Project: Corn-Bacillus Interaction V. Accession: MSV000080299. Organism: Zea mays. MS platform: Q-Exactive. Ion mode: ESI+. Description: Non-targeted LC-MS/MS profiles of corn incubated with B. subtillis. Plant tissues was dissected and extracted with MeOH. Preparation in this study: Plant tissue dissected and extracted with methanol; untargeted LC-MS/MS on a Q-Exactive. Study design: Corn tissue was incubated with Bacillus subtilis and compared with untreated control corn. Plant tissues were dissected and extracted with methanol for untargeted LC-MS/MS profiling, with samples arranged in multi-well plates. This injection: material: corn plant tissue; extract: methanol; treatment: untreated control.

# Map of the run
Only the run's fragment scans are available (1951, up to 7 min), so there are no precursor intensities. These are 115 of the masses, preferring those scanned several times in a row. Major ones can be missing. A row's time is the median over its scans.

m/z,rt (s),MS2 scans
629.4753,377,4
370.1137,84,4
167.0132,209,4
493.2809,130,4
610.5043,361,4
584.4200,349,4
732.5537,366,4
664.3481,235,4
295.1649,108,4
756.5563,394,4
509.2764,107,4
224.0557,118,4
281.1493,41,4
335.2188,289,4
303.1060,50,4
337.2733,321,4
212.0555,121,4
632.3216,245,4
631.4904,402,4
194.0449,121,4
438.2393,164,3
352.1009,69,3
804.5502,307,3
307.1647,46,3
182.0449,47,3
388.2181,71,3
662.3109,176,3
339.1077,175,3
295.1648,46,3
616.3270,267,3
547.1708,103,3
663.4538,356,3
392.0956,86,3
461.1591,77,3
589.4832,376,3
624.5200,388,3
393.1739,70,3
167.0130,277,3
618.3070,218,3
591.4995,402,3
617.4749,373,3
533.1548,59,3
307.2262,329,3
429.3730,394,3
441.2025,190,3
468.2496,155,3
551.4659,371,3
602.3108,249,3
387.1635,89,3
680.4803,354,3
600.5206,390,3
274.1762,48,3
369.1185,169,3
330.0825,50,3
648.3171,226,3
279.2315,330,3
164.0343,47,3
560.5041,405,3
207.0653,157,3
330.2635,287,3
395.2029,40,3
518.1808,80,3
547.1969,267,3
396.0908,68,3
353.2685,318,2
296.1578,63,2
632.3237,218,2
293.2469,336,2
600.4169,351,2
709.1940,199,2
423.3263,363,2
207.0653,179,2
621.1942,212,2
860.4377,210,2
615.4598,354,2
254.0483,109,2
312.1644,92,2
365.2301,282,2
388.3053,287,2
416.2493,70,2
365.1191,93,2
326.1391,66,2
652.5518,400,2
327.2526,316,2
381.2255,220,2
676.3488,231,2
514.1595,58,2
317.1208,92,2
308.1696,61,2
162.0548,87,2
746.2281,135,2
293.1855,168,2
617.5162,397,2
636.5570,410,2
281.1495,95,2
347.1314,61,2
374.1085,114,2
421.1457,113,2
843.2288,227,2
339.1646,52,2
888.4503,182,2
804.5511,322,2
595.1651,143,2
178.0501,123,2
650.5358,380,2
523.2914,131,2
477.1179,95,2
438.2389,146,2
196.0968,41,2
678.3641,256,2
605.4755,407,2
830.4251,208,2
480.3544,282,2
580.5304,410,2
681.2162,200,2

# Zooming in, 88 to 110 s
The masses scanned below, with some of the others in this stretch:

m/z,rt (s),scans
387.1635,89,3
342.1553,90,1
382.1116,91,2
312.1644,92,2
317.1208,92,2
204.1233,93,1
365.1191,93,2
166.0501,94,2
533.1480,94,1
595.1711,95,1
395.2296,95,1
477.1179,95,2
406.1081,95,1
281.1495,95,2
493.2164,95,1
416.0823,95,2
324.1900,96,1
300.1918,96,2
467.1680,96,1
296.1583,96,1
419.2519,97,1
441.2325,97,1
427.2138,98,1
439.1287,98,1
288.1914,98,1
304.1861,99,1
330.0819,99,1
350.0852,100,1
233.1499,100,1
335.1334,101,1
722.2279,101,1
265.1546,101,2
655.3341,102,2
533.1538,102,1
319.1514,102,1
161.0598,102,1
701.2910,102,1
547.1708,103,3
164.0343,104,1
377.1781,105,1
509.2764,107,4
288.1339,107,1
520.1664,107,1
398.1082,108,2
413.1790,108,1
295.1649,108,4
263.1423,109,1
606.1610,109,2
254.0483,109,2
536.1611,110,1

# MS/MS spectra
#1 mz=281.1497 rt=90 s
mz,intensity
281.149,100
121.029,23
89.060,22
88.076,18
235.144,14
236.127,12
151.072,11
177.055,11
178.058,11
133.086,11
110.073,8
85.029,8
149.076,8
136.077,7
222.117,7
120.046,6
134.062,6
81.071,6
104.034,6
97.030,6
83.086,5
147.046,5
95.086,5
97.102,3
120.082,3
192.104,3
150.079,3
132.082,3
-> Tentative composition C14H21N2O4+.
Fragment ions: 281.149 = C14H21N2O4+ precursor; 236.127 = C13H18NO3+ loss of CH3NO; 235.144 = C13H19N2O2+ loss of CH2O2; 177.055 = C10H9O3+; 151.072 = C4H11N2O4+; 121.029 = C7H5O2+; 104.034 = C3H6NO3+; 97.102 = C7H13+; 95.086 = C7H11+; 88.076 = C4H10NO+; 83.086 = C6H11+; 81.071 = C6H9+

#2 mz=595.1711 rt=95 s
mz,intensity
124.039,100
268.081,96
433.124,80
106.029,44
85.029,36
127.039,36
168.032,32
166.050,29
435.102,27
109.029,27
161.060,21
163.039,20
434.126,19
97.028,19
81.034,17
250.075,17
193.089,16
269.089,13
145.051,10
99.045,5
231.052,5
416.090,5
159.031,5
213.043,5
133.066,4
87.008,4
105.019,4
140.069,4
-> Low-mass fragments fit 99.045 C5H7O2+, 85.029 C4H5O2+.

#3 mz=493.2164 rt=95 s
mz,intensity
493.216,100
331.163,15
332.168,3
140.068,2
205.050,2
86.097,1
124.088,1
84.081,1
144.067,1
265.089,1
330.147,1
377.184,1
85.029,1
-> Losses from the precursor: C6H10O5 to 331.163. Low-mass fragments fit 86.097 C5H12N+.

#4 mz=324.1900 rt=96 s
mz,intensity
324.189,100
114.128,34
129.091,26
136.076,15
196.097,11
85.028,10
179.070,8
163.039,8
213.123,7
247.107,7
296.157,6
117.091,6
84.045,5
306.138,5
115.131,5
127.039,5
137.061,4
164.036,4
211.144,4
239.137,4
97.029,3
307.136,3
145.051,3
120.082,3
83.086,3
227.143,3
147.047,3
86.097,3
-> Low-mass fragments fit 117.091 C6H13O2+, 114.128 C7H16N+, 97.029 C5H5O2+, 86.097 C5H12N+, 85.028 C4H5O2+, 84.045 C4H6NO+, 83.086 C6H11+. Commonly read as 84.045 (glutamate or glutamine fragment), though other structures fit.

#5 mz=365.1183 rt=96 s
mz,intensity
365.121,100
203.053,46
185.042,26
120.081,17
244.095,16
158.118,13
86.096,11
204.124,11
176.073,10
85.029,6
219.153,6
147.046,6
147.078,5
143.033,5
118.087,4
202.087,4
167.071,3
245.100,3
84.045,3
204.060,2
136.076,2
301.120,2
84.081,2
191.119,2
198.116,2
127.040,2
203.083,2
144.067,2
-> Low-mass fragments fit 167.071 C9H11O3+, 158.118 C8H16NO2+, 120.081 C8H10N+, 118.087 C5H12NO2+, 86.096 C5H12N+, 85.029 C4H5O2+, 84.045 C4H6NO+. Commonly read as 120.081 (phenylalanine immonium), 86.096 (leucine or isoleucine immonium), though other structures fit.

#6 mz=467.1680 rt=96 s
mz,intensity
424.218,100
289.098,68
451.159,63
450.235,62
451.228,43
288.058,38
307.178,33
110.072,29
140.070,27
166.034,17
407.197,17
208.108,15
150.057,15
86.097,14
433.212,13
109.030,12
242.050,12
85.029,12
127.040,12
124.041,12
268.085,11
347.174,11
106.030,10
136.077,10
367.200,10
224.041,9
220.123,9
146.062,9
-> Low-mass fragments fit 86.097 C5H12N+, 85.029 C4H5O2+.

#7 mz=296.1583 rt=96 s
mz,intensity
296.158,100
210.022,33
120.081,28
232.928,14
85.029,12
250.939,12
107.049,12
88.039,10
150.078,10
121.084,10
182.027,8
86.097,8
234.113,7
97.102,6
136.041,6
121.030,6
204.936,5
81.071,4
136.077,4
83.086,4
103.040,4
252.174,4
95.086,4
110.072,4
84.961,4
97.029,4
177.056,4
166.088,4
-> Tentative composition C12H23N3NaO4+. Another ion of the same compound would help confirm this.

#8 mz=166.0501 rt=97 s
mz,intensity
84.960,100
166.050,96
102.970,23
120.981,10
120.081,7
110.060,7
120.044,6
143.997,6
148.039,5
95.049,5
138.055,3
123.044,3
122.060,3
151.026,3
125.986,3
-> Probably not a sample metabolite as such: calcium adduct ion, CaC2H12N3O3+.

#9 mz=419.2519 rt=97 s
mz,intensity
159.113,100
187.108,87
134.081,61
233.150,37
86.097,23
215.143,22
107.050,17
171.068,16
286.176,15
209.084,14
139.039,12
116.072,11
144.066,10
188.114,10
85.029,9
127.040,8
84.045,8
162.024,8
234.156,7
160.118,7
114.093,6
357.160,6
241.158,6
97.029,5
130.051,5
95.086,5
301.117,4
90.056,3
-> Tentative composition C18H35N4O7+.
Fragment ions: 286.176 = C13H24N3O4+; 233.150 = C10H21N2O4+; 215.143 = C15H19O+; 209.084 = C14H11NO+•; 187.108 = C8H15N2O3+; 159.113 = C7H15N2O2+; 144.066 = C6H10NO3+; 139.039 = C7H7O3+; 134.081 = C5H12NO3+; 97.029 = C5H5O2+; 95.086 = C7H11+; 86.097 = C5H12N+; 85.029 = C4H5O2+; 84.045 = C4H6NO+

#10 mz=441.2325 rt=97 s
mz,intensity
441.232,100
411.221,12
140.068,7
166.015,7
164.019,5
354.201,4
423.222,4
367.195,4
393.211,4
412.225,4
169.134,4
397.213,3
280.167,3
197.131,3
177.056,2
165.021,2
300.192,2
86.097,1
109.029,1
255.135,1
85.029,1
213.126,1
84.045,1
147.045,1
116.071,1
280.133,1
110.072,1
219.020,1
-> Tentative composition C18H34N4NaO7+. Another ion of the same compound would help confirm this.
Fragment ions: 441.232 = C18H34N4NaO7+ precursor; 423.222 = C18H32N4NaO6+ loss of H2O; 411.221 = C17H32N4NaO6+ loss of CH2O; 393.211 = C17H30N4NaO5+ loss of CH4O2; 367.195 = C15H28N4NaO5+ loss of C3H6O2; 197.131 = C15H17+; 177.056 = C13H7N+•; 169.134 = C9H17N2O+; 164.019 = C4H6NO6+; 147.045 = C9H7O2+; 140.068 = C5H11NNaO2+; 116.071 = C5H10NO2+; 109.029 = C6H5O2+; 86.097 = C5H12N+; 85.029 = C4H5O2+; 84.045 = C4H6NO+

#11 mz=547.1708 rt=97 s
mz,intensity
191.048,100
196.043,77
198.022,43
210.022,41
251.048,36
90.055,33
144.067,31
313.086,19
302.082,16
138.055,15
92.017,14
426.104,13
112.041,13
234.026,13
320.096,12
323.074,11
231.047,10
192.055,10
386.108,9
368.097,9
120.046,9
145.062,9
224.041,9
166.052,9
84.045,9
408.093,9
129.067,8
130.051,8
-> Tentative composition C21H31N4O11S+.
Fragment ions: 426.104 = C18H20NO11+; 386.108 = C16H20NO10+; 313.086 = C13H17N2O5S+; 234.026 = C7H8NO8+; 224.041 = C6H10NO8+; 210.022 = C9H8NO3S+; 198.022 = C8H8NO3S+; 196.043 = C9H10NO2S+; 144.067 = C9H8N2+•; 138.055 = C7H8NO2+; 92.017 = C2H6NOS+; 90.055 = C3H8NO2+; 84.045 = C4H6NO+

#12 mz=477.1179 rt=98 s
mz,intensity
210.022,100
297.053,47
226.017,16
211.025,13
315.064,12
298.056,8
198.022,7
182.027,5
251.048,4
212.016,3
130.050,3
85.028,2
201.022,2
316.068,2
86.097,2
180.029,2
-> Likely formula C18H24N2O11S ([M+H]+, ion C18H25N2O11S+).
Fragment ions: 315.064 = C12H15N2O6S+; 297.053 = C12H13N2O5S+; 226.017 = C9H8NO4S+; 210.022 = C9H8NO3S+; 198.022 = C8H8NO3S+; 182.027 = C8H8NO2S+

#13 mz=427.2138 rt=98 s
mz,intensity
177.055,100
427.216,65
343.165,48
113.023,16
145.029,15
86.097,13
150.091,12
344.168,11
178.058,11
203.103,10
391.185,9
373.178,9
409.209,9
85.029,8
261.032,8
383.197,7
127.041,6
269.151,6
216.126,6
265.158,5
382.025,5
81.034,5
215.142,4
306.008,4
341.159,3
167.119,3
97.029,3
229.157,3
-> Low-mass fragments fit 113.023 C5H5O3+, 86.097 C5H12N+, 85.029 C4H5O2+.

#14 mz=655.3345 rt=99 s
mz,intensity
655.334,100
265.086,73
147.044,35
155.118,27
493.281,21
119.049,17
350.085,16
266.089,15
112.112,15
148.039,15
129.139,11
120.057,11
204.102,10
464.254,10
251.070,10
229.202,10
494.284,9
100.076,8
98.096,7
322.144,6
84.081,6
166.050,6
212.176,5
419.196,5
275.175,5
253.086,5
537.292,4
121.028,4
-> Likely formula C34H46N4O9 ([M+H]+, ion C34H47N4O9+).
Fragment ions: 655.334 = C34H47N4O9+ precursor; 537.292 = C26H41N4O8+; 493.281 = C28H37N4O4+; 464.254 = C27H34N3O4+; 419.196 = C25H27N2O4+; 322.144 = C20H20NO3+; 275.175 = C16H23N2O2+; 265.086 = C17H13O3+; 253.086 = C16H13O3+; 251.070 = C16H11O3+; 229.202 = C11H25N4O+; 212.176 = C11H22N3O+; 204.102 = C12H14NO2+; 166.050 = C8H8NO3+; 155.118 = C8H15N2O+; 148.039 = C8H6NO2+; 147.044 = C9H7O2+; 129.139 = C7H17N2+; 121.028 = C7H5O2+; 120.057 = C8H8O+•; 119.049 = C8H7O+; 112.112 = C7H14N+; 100.076 = C5H10NO+; 98.096 = C6H12N+; 84.081 = C5H10N+

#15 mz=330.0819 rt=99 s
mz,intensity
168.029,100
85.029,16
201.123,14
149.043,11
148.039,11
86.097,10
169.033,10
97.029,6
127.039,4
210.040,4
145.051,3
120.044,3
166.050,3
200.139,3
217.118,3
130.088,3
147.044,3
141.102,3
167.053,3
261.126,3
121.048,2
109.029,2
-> Likely formula C13H15NO9 ([M+H]+, ion C13H16NO9+).
Fragment ions: 210.040 = C9H8NO5+; 168.029 = C7H6NO4+; 148.039 = C8H6NO2+; 127.039 = C6H7O3+; 97.029 = C5H5O2+; 86.097 = C5H12N+; 85.029 = C4H5O2+

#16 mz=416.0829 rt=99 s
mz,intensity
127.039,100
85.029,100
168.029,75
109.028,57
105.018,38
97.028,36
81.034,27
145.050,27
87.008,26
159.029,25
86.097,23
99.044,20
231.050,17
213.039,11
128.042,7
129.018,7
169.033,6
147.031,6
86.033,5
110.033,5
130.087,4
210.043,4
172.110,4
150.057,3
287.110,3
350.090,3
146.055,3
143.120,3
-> Likely formula C16H17NO12 ([M+H]+, ion C16H18NO12+).
Fragment ions: 231.050 = C9H11O7+; 213.039 = C9H9O6+; 168.029 = C7H6NO4+; 159.029 = C6H7O5+; 145.050 = C6H9O4+; 130.087 = C6H12NO2+; 129.018 = C5H5O4+; 127.039 = C6H7O3+; 109.028 = C6H5O2+; 105.018 = C3H5O4+; 99.044 = C5H7O2+; 97.028 = C5H5O2+; 87.008 = C3H3O3+; 86.097 = C5H12N+; 85.029 = C4H5O2+; 81.034 = C5H5O+

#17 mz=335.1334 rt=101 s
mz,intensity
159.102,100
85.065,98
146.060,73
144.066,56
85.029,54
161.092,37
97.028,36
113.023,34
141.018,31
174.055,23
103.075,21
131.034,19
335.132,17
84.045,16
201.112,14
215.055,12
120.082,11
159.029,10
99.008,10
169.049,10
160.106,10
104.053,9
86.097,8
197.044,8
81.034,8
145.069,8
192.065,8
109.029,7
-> Losses from the precursor: C6H8O6 to 159.102. Low-mass fragments fit 161.092 C6H13N2O3+, 144.066 C6H10NO3+, 113.023 C5H5O3+, 109.029 C6H5O2+, 99.008 C4H3O3+, 86.097 C5H12N+, 85.029 C4H5O2+, 84.045 C4H6NO+. Commonly read as 84.045 (glutamate or glutamine fragment), though other structures fit. Tentative formulas, best first: C15H19N4O5+ 0.13.

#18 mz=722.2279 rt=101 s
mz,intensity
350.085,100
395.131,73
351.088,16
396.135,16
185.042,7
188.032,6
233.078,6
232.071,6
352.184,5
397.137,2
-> Tentative composition C31H41NNaO17+.
Fragment ions: 395.131 = C17H24NaO9+; 350.085 = C14H17NNaO8+; 233.078 = C11H14NaO4+; 188.032 = C8H7NNaO3+; 185.042 = C6H10NaO5+

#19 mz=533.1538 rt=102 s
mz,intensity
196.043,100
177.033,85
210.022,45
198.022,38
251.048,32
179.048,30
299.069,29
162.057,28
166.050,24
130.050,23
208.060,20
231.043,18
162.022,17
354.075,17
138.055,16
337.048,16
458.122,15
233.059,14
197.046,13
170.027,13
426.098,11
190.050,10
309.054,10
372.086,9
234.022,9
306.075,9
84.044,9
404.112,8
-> Likely formula C20H28N4O11S ([M+H]+, ion C20H29N4O11S+).
Fragment ions: 458.122 = C18H24N3O9S+ loss of C2H5NO2; 426.098 = C17H20N3O8S+; 404.112 = C15H22N3O8S+; 372.086 = C14H18N3O7S+; 354.075 = C14H16N3O6S+; 337.048 = C14H13N2O6S+; 309.054 = C13H13N2O5S+; 299.069 = C12H15N2O5S+; 234.022 = C11H8NO3S+; 210.022 = C9H8NO3S+; 208.060 = C10H10NO4+; 198.022 = C8H8NO3S+; 196.043 = C9H10NO2S+; 190.050 = C10H8NO3+; 170.027 = C7H8NO2S+; 166.050 = C8H8NO3+; 162.022 = C5H8NO3S+; 138.055 = C7H8NO2+; 130.050 = C5H8NO3+; 84.044 = C4H6NO+

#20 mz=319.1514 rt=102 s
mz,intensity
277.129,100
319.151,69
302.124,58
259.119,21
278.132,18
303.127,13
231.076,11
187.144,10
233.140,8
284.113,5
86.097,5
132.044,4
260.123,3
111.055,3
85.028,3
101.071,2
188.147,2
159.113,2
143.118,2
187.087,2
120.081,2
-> Tentative composition C14H19N6O3+. This scan alone may not settle the call.
Fragment ions: 319.151 = C14H19N6O3+ precursor; 302.124 = C14H16N5O3+ loss of NH3; 284.113 = C14H14N5O2+ loss of H2O + NH3; 277.129 = C13H17N4O3+ loss of CH2N2; 259.119 = C13H15N4O2+ loss of CH4N2O; 233.140 = C12H17N4O+ loss of C2H2N2O2; 231.076 = C12H11N2O3+ loss of C2H8N4; 132.044 = C8H6NO+; 86.097 = C5H12N+

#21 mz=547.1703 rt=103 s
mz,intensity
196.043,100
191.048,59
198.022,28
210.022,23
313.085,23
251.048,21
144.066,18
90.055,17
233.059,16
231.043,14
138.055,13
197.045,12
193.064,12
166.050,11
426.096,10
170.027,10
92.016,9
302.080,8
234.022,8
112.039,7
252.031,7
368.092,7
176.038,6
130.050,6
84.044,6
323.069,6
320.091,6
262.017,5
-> Tentative composition C21H31N4O11S+.
Fragment ions: 426.096 = C17H20N3O8S+; 323.069 = C14H15N2O5S+; 313.085 = C13H17N2O5S+; 234.022 = C11H8NO3S+; 210.022 = C9H8NO3S+; 198.022 = C8H8NO3S+; 196.043 = C9H10NO2S+; 176.038 = C6H10NO3S+; 170.027 = C7H8NO2S+; 166.050 = C8H8NO3+; 144.066 = C6H10NO3+; 138.055 = C7H8NO2+; 130.050 = C5H8NO3+; 112.039 = C5H6NO2+; 92.016 = C2H6NOS+; 90.055 = C3H8NO2+; 84.044 = C4H6NO+

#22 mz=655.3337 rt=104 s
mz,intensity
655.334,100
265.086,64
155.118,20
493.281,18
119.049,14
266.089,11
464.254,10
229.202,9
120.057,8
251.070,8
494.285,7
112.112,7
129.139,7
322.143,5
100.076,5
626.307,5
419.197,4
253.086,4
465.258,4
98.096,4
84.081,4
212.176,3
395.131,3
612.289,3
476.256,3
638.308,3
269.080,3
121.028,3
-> Likely formula C34H46N4O9 ([M+H]+, ion C34H47N4O9+).
Fragment ions: 655.334 = C34H47N4O9+ precursor; 638.308 = C34H44N3O9+ loss of NH3; 626.307 = C33H44N3O9+ loss of CH3N; 612.289 = C32H42N3O9+ loss of C2H5N; 493.281 = C28H37N4O4+; 464.254 = C27H34N3O4+; 419.197 = C25H27N2O4+; 322.143 = C20H20NO3+; 269.080 = C16H13O4+; 265.086 = C17H13O3+; 253.086 = C16H13O3+; 251.070 = C16H11O3+; 229.202 = C11H25N4O+; 212.176 = C11H22N3O+; 155.118 = C8H15N2O+; 129.139 = C7H17N2+; 120.057 = C8H8O+•; 119.049 = C8H7O+; 112.112 = C7H14N+; 100.076 = C5H10NO+; 98.096 = C6H12N+; 84.081 = C5H10N+

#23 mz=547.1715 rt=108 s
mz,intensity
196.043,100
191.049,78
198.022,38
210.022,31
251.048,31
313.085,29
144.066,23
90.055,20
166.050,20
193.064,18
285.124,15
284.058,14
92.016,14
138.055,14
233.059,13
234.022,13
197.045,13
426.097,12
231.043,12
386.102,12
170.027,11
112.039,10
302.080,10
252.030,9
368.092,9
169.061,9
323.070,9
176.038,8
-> Tentative composition C21H31N4O11S+.
Fragment ions: 426.097 = C17H20N3O8S+; 386.102 = C15H20N3O7S+; 323.070 = C14H15N2O5S+; 313.085 = C13H17N2O5S+; 284.058 = C12H14NO5S+; 234.022 = C11H8NO3S+; 210.022 = C9H8NO3S+; 198.022 = C8H8NO3S+; 196.043 = C9H10NO2S+; 176.038 = C6H10NO3S+; 170.027 = C7H8NO2S+; 169.061 = C7H9N2O3+; 166.050 = C8H8NO3+; 144.066 = C6H10NO3+; 138.055 = C7H8NO2+; 112.039 = C5H6NO2+; 92.016 = C2H6NOS+; 90.055 = C3H8NO2+

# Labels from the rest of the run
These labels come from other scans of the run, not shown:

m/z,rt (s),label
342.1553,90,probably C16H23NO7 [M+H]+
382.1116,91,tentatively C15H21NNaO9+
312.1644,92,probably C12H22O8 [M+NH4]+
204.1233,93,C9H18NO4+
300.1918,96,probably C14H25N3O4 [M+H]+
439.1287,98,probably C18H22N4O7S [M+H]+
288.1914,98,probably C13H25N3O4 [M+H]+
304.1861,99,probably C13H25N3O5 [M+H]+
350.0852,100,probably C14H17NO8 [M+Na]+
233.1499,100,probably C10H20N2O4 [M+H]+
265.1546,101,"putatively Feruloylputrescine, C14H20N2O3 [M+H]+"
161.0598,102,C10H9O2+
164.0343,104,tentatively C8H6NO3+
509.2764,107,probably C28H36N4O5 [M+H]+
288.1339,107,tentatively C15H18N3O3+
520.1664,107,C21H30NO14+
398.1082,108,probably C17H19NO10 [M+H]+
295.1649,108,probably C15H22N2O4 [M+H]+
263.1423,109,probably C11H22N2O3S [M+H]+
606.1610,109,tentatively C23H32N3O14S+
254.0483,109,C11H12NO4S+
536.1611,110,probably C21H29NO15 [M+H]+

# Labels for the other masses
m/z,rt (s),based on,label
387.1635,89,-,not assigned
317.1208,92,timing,probably [M+Na]+ of the molecule that gives 312.1644 (C12H22O8)
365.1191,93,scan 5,not assigned
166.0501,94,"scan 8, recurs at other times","probably a calcium adduct ion (perhaps background, or a peak's tail)"
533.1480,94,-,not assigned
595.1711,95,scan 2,not assigned
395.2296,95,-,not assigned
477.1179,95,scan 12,probably C18H24N2O11S [M+H]+
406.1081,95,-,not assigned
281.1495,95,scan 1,tentatively C14H21N2O4+
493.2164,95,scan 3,not assigned
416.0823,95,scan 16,probably C16H17NO12 [M+H]+
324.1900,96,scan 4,not assigned
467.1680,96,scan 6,not assigned
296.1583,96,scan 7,tentatively C12H23N3NaO4+
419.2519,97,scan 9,tentatively C18H35N4O7+
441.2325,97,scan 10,tentatively C18H34N4NaO7+
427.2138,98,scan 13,not assigned
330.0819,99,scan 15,probably C13H15NO9 [M+H]+
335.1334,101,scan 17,not assigned
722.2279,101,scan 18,tentatively C31H41NNaO17+
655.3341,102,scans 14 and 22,probably C34H46N4O9 [M+H]+
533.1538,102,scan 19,probably C20H28N4O11S [M+H]+
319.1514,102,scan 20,tentatively C14H19N6O3+
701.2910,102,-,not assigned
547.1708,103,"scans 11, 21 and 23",tentatively C21H31N4O11S+
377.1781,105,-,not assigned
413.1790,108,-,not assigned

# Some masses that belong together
- At 92 s, 2 masses probably come from one molecule, C12H22O8: 312.1644 [M+NH4]+ and 317.1208 [M+Na]+.